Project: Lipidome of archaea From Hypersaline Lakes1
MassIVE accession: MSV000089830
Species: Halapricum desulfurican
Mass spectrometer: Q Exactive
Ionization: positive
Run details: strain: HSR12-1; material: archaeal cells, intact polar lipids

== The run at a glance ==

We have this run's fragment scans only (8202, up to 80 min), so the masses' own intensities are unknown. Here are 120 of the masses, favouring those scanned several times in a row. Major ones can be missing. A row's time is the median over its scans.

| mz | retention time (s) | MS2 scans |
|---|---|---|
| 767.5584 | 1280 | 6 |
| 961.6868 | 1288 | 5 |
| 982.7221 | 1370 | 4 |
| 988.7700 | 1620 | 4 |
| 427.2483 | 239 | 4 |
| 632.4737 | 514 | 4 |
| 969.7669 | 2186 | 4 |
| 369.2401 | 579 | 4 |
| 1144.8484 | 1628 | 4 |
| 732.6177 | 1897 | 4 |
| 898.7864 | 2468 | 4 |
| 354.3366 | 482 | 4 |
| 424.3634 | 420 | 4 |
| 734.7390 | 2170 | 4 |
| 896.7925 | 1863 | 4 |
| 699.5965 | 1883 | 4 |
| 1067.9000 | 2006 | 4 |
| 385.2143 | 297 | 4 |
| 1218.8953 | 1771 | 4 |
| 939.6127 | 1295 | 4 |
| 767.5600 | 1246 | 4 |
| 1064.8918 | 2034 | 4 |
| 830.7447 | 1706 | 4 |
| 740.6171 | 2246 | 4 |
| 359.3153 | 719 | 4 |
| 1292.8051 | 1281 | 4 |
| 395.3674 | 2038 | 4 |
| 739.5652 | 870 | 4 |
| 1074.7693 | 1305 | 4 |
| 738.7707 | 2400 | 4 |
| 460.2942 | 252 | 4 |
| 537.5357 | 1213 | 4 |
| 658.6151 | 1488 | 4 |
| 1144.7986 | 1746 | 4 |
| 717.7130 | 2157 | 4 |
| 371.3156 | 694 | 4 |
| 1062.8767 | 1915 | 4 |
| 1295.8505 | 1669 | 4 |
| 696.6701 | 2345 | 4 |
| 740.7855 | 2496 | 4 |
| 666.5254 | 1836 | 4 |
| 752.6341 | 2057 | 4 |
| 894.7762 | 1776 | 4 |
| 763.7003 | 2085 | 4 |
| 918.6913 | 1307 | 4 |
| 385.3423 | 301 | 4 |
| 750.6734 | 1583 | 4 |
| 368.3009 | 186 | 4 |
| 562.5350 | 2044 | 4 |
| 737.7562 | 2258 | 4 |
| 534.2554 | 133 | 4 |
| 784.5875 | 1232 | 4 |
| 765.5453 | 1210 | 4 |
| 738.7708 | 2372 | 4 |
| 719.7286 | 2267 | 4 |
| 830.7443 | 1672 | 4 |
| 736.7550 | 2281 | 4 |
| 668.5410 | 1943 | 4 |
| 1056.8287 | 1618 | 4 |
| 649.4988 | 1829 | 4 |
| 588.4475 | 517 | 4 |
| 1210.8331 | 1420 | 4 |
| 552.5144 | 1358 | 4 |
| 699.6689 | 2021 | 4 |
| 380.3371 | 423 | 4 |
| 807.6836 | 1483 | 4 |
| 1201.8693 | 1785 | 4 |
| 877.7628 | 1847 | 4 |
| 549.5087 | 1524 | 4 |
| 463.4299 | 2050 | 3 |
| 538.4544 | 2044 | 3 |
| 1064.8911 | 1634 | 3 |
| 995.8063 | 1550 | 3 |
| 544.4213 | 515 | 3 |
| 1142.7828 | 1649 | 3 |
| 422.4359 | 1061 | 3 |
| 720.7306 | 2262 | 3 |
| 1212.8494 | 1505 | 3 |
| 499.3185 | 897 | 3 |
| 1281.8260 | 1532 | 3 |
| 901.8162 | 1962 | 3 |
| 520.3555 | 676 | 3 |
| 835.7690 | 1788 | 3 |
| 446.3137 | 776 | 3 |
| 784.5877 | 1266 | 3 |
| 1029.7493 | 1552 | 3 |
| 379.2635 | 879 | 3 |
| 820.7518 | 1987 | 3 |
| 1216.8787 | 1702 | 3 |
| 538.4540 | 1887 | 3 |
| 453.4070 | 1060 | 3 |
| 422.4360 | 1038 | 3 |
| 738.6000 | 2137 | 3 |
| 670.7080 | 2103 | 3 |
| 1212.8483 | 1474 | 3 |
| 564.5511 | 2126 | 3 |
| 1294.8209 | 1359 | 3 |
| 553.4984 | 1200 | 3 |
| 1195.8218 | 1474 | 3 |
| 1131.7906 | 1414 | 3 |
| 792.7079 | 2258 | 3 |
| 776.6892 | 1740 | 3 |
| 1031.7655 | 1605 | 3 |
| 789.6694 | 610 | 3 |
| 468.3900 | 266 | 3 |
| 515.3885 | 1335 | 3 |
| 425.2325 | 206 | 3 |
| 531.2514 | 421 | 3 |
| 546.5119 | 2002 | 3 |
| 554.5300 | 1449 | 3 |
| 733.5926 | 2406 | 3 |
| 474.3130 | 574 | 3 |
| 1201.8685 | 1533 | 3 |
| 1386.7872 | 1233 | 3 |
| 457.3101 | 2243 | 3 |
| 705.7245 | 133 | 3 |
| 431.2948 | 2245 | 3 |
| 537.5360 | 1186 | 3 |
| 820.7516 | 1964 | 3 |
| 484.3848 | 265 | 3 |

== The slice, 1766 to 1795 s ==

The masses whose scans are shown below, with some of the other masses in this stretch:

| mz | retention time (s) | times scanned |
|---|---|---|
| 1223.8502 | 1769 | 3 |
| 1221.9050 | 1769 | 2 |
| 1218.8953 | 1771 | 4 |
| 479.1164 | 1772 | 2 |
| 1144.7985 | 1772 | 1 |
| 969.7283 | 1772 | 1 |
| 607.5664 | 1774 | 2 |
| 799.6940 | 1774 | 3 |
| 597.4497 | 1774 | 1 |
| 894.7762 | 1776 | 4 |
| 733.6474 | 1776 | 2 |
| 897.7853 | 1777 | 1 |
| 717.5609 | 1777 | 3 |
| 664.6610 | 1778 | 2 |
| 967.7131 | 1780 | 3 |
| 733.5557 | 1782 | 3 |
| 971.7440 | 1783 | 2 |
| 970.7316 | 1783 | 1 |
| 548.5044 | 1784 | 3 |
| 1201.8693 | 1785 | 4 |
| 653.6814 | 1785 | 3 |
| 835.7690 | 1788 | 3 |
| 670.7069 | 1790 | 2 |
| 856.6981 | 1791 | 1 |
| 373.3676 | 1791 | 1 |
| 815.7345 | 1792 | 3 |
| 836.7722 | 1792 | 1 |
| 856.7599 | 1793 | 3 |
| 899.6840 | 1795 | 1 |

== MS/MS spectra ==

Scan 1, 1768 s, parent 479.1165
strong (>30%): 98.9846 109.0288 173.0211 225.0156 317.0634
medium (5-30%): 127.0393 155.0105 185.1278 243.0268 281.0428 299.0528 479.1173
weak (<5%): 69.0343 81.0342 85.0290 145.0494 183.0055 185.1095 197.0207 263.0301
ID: Precursor loses C6H10O5 to 317.0634, C6H12O6 to 299.0528, C12H20O10 to 155.0105. By mass alone: 127.0393 C6H7O3+, 109.0288 C6H5O2+.

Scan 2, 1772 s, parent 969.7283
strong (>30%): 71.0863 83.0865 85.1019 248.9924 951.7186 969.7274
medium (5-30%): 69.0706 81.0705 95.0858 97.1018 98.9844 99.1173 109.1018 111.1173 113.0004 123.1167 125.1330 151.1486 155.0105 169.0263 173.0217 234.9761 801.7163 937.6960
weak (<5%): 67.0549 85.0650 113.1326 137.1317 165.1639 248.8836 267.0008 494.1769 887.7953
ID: By mass alone: 151.1486 C11H19+, 125.1330 C9H17+, 111.1173 C8H15+, 109.1018 C8H13+, 99.1173 C7H15+, 97.1018 C7H13+, 95.0858 C7H11+, 85.1019 C6H13+, 81.0705 C6H9+, 71.0863 C5H11+, 69.0706 C5H9+.

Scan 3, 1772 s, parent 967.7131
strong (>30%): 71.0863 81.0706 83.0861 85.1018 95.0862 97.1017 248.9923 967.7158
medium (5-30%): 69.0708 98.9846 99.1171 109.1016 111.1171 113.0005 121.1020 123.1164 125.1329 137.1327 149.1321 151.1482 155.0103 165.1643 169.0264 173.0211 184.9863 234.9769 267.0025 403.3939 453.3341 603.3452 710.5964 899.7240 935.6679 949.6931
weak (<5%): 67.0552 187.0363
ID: By mass alone: 165.1643 C12H21+, 137.1327 C10H17+, 125.1329 C9H17+, 121.1020 C9H13+, 111.1171 C8H15+, 109.1016 C8H13+, 99.1171 C7H15+, 97.1017 C7H13+, 95.0862 C7H11+, 85.1018 C6H13+, 83.0861 C6H11+, 81.0706 C6H9+, 71.0863 C5H11+.

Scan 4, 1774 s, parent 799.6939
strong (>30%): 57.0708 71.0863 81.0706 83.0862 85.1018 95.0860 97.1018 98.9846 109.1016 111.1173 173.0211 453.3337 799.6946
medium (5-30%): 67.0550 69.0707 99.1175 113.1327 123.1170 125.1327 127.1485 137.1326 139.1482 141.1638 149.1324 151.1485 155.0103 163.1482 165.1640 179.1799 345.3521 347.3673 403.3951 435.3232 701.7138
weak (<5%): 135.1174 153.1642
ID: By mass alone: 151.1485 C11H19+, 127.1485 C9H19+, 125.1327 C9H17+, 123.1170 C9H15+, 113.1327 C8H17+, 111.1173 C8H15+, 109.1016 C8H13+, 99.1175 C7H15+, 97.1018 C7H13+, 95.0860 C7H11+, 85.1018 C6H13+, 83.0862 C6H11+, 81.0706 C6H9+, 71.0863 C5H11+, 69.0707 C5H9+, 67.0550 C5H7+.

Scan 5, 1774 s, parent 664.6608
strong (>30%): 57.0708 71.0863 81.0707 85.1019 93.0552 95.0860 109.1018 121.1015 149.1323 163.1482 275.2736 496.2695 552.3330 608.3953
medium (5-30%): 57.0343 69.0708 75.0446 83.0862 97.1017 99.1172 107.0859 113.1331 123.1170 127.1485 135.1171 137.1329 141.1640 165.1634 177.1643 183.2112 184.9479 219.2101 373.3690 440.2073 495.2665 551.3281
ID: Best ion formula, uncertain: C43H86NO3+.
Peak formulas, by exact mass: 57.0343 C3H5O+; 57.0708 C4H9+; 69.0708 C5H9+; 71.0863 C5H11+; 75.0446 C3H7O2+; 81.0707 C6H9+; 83.0862 C6H11+; 85.1019 C6H13+; 93.0552 C3H9O3+; 95.0860 C7H11+; 97.1017 C7H13+; 99.1172 C7H15+; 107.0859 C8H11+; 109.1018 C8H13+; 113.1331 C8H17+; 121.1015 C9H13+; 123.1170 C9H15+; 127.1485 C9H19+; 135.1171 C10H15+; 137.1329 C10H17+; 141.1640 C10H21+; 149.1323 C11H17+; 163.1482 C12H19+; 177.1643 C13H21+; 183.2112 C13H27+; 373.3690 C23H49O3+

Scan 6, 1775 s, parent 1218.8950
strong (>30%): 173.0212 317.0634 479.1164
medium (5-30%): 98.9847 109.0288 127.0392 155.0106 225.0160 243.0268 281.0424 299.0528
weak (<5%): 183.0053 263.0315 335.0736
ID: By mass alone: 127.0392 C6H7O3+, 109.0288 C6H5O2+.

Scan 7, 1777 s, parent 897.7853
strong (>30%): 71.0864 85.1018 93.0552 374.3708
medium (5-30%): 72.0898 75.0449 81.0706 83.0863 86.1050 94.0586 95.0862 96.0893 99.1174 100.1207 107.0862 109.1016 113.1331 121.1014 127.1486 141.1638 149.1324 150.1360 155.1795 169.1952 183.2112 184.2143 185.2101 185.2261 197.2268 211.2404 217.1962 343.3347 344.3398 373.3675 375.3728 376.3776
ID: By mass alone: 127.1486 C9H19+, 121.1014 C9H13+, 113.1331 C8H17+, 109.1016 C8H13+, 107.0862 C8H11+, 99.1174 C7H15+, 95.0862 C7H11+, 93.0552 C3H9O3+, 85.1018 C6H13+, 83.0863 C6H11+, 81.0706 C6H9+, 71.0864 C5H11+.

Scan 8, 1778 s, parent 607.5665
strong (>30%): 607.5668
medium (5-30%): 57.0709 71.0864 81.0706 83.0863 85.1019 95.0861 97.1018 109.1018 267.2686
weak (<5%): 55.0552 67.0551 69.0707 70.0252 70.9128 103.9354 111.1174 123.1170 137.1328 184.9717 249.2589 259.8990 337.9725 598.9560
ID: Likely formula C39H76O5 ([M+H-H2O]+, ion C39H75O4+). Class: Glycerolipids.
Peak formulas, by exact mass: 55.0552 C4H7+; 57.0709 C4H9+; 67.0551 C5H7+; 69.0707 C5H9+; 71.0864 C5H11+; 81.0706 C6H9+; 83.0863 C6H11+; 85.1019 C6H13+; 95.0861 C7H11+; 97.1018 C7H13+; 109.1018 C8H13+; 111.1174 C8H15+; 123.1170 C9H15+; 137.1328 C10H17+; 249.2589 C18H33+; 267.2686 C18H35O+; 607.5668 C39H75O4+ (precursor)

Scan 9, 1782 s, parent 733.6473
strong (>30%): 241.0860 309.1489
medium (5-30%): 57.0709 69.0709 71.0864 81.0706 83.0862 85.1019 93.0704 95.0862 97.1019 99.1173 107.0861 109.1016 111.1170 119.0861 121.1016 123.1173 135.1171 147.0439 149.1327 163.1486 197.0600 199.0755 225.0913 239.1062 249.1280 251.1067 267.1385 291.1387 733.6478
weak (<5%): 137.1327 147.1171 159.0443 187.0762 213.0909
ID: By mass alone: 163.1486 C12H19+, 149.1327 C11H17+, 135.1171 C10H15+, 123.1173 C9H15+, 121.1016 C9H13+, 119.0861 C9H11+, 111.1170 C8H15+, 109.1016 C8H13+, 107.0861 C8H11+, 99.1173 C7H15+, 97.1019 C7H13+, 95.0862 C7H11+, 93.0704 C7H9+, 85.1019 C6H13+, 83.0862 C6H11+, 81.0706 C6H9+, 71.0864 C5H11+.

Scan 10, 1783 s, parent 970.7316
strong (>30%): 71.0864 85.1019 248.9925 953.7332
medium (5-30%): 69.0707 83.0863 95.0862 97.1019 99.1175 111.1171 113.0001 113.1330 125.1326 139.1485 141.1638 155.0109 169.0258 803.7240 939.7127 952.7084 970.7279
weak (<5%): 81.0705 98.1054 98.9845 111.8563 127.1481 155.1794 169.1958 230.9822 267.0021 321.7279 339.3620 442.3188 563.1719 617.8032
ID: By mass alone: 139.1485 C10H19+, 125.1326 C9H17+, 113.1330 C8H17+, 111.1171 C8H15+, 99.1175 C7H15+, 97.1019 C7H13+, 95.0862 C7H11+, 85.1019 C6H13+, 83.0863 C6H11+.

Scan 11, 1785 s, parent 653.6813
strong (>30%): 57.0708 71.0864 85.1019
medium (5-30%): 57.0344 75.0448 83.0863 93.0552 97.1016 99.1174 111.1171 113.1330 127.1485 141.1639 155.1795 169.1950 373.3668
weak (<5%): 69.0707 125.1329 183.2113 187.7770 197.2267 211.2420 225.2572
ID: [M+H]+ of C43H88O3; a weak lead is Archaeol, CC(C)CCCC(C)CCCC(C)CCCC(C)CCOCC(CO)OCCC(C)CCCC(C)CCCC(C)CCCC(C)C or something close to it. Class: Prenol lipids.
Structure candidates for C43H88O3 [M+H]+, most likely first: 0.33 Archaeol, CC(C)CCCC(C)CCCC(C)CCCC(C)CCOCC(CO)OCCC(C)CCCC(C)CCCC(C)CCCC(C)C; 0.07 1,3-bis(3,7,11,15-tetramethylhexadecoxy)propan-2-ol, CC(C)CCCC(C)CCCC(C)CCCC(C)CCOCC(O)COCCC(C)CCCC(C)CCCC(C)CCCC(C)C; 0.60 other
Peak formulas, by exact mass: 57.0344 C3H5O+; 57.0708 C4H9+; 71.0864 C5H11+; 75.0448 C3H7O2+; 83.0863 C6H11+; 85.1019 C6H13+; 93.0552 C3H9O3+; 97.1016 C7H13+; 99.1174 C7H15+; 111.1171 C8H15+; 113.1330 C8H17+; 127.1485 C9H19+; 141.1639 C10H21+; 155.1795 C11H23+; 169.1950 C12H25+; 183.2113 C13H27+

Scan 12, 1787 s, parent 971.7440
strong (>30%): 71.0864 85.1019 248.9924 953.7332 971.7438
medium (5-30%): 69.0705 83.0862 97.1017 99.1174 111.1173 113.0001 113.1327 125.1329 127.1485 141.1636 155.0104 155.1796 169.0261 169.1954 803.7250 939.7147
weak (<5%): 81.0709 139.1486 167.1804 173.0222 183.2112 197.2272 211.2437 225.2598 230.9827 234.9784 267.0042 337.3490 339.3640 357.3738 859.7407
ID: By mass alone: 169.1954 C12H25+, 127.1485 C9H19+, 125.1329 C9H17+, 113.1327 C8H17+, 111.1173 C8H15+, 99.1174 C7H15+, 97.1017 C7H13+, 85.1019 C6H13+, 83.0862 C6H11+, 71.0864 C5H11+, 69.0705 C5H9+.

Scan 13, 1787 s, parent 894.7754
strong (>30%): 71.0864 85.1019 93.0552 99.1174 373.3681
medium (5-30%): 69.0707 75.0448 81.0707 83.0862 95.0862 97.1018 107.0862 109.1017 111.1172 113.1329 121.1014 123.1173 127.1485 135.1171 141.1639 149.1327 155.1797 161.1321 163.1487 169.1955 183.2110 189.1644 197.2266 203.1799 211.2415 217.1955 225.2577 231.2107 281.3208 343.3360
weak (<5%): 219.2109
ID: By mass alone: 169.1955 C12H25+, 163.1487 C12H19+, 155.1797 C11H23+, 149.1327 C11H17+, 135.1171 C10H15+, 127.1485 C9H19+, 123.1173 C9H15+, 121.1014 C9H13+, 113.1329 C8H17+, 111.1172 C8H15+, 109.1017 C8H13+, 107.0862 C8H11+, 99.1174 C7H15+, 97.1018 C7H13+, 95.0862 C7H11+, 93.0552 C3H9O3+, 85.1019 C6H13+, 83.0862 C6H11+, 81.0707 C6H9+, 75.0448 C3H7O2+, 69.0707 C5H9+.

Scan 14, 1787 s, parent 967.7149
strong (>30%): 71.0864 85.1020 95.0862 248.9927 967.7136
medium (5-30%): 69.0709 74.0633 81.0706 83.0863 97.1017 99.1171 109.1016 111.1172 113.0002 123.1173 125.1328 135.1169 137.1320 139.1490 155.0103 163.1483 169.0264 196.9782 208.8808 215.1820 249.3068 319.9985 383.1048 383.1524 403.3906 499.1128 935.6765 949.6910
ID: By mass alone: 139.1490 C10H19+, 125.1328 C9H17+, 123.1173 C9H15+, 111.1172 C8H15+, 109.1016 C8H13+, 99.1171 C7H15+, 97.1017 C7H13+, 95.0862 C7H11+, 85.1020 C6H13+, 83.0863 C6H11+, 81.0706 C6H9+.

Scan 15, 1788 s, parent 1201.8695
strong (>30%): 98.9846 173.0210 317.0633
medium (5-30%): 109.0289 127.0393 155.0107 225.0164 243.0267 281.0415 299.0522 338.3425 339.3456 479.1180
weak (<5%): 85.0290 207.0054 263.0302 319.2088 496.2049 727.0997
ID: By mass alone: 127.0393 C6H7O3+, 109.0289 C6H5O2+.

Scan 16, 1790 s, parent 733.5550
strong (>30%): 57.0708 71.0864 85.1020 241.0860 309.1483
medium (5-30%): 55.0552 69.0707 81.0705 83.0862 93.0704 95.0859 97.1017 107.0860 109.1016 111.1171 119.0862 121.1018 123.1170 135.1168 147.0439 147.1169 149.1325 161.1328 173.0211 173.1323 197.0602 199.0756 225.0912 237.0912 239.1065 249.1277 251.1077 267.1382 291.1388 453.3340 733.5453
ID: By mass alone: 161.1328 C12H17+, 123.1170 C9H15+, 121.1018 C9H13+, 119.0862 C9H11+, 111.1171 C8H15+, 109.1016 C8H13+, 107.0860 C8H11+, 97.1017 C7H13+, 95.0859 C7H11+, 93.0704 C7H9+, 85.1020 C6H13+, 83.0862 C6H11+, 81.0705 C6H9+, 69.0707 C5H9+.

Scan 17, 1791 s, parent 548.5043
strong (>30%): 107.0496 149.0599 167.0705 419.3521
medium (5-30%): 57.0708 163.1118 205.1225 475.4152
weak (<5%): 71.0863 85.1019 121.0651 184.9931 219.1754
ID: Likely Irganox 1076, CCCCCCCCCCCCCCCCCCOC(=O)CCc1cc(C(C)(C)C)c(O)c(C(C)(C)C)c1 or a close isomer (C35H62O3, [M+NH4]+). Class: Fatty Acyls.
Peak formulas, by exact mass: 57.0708 C4H9+; 71.0863 C5H11+; 107.0496 C7H7O+; 149.0599 C9H9O2+; 163.1118 C11H15O+; 167.0705 C9H11O3+; 205.1225 C13H17O2+

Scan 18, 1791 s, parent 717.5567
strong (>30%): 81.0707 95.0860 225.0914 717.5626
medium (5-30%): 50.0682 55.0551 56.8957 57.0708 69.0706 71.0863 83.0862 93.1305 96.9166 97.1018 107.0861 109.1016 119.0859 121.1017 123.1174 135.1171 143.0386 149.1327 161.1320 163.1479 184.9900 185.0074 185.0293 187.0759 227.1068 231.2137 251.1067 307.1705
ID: By mass alone: 149.1327 C11H17+, 135.1171 C10H15+, 123.1174 C9H15+, 121.1017 C9H13+, 119.0859 C9H11+, 109.1016 C8H13+, 107.0861 C8H11+, 97.1018 C7H13+, 95.0860 C7H11+, 83.0862 C6H11+, 81.0707 C6H9+, 71.0863 C5H11+, 69.0706 C5H9+.

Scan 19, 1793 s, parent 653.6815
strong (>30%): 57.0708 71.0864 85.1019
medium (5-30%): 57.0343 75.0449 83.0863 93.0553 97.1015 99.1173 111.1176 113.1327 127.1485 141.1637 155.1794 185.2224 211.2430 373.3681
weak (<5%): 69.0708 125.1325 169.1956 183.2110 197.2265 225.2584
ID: [M+H]+ of C43H88O3; a weak lead is Archaeol, CC(C)CCCC(C)CCCC(C)CCCC(C)CCOCC(CO)OCCC(C)CCCC(C)CCCC(C)CCCC(C)C or something close to it. Class: Prenol lipids.
Structure candidates for C43H88O3 [M+H]+, most likely first: 0.33 Archaeol, CC(C)CCCC(C)CCCC(C)CCCC(C)CCOCC(CO)OCCC(C)CCCC(C)CCCC(C)CCCC(C)C; 0.07 1,3-bis(3,7,11,15-tetramethylhexadecoxy)propan-2-ol, CC(C)CCCC(C)CCCC(C)CCCC(C)CCOCC(O)COCCC(C)CCCC(C)CCCC(C)CCCC(C)C; 0.60 other
Peak formulas, by exact mass: 57.0343 C3H5O+; 57.0708 C4H9+; 71.0864 C5H11+; 75.0449 C3H7O2+; 83.0863 C6H11+; 85.1019 C6H13+; 93.0553 C3H9O3+; 97.1015 C7H13+; 99.1173 C7H15+; 111.1176 C8H15+; 113.1327 C8H17+; 127.1485 C9H19+; 141.1637 C10H21+; 155.1794 C11H23+; 169.1956 C12H25+; 183.2110 C13H27+; 211.2430 C15H31+

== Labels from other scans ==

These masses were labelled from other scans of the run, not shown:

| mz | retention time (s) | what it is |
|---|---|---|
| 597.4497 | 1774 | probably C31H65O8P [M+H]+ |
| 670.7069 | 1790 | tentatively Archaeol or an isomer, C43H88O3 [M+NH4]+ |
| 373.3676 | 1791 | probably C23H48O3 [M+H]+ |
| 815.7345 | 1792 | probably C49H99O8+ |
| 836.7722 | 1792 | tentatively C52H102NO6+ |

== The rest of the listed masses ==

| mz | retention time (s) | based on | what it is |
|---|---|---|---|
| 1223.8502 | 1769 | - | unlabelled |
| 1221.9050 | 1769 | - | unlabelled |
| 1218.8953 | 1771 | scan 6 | unlabelled |
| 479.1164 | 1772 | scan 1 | unlabelled |
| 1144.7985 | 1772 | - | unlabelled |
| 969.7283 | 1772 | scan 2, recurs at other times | unlabelled (perhaps background, or a peak's tail) |
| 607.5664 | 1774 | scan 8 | probably C39H76O5 [M+H-H2O]+ |
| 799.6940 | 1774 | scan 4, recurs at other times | unlabelled (perhaps background, or a peak's tail) |
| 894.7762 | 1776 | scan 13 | unlabelled |
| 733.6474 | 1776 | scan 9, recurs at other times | unlabelled (perhaps background, or a peak's tail) |
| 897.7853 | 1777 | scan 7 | unlabelled |
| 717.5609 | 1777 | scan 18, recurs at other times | unlabelled (perhaps background, or a peak's tail) |
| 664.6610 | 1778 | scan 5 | tentatively C43H86NO3+ |
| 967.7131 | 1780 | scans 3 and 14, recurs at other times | unlabelled (perhaps background, or a peak's tail) |
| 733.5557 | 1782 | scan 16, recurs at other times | unlabelled (perhaps background, or a peak's tail) |
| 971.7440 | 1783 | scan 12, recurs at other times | unlabelled (perhaps background, or a peak's tail) |
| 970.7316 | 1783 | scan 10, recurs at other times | unlabelled (perhaps background, or a peak's tail) |
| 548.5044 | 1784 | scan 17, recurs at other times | likely Irganox 1076 or an isomer, C35H62O3 [M+NH4]+, usually a lab contaminant (perhaps background, or a peak's tail) |
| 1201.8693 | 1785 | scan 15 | unlabelled |
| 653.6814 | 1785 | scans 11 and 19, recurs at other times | tentatively Archaeol or an isomer, C43H88O3 [M+H]+ (perhaps background, or a peak's tail) |
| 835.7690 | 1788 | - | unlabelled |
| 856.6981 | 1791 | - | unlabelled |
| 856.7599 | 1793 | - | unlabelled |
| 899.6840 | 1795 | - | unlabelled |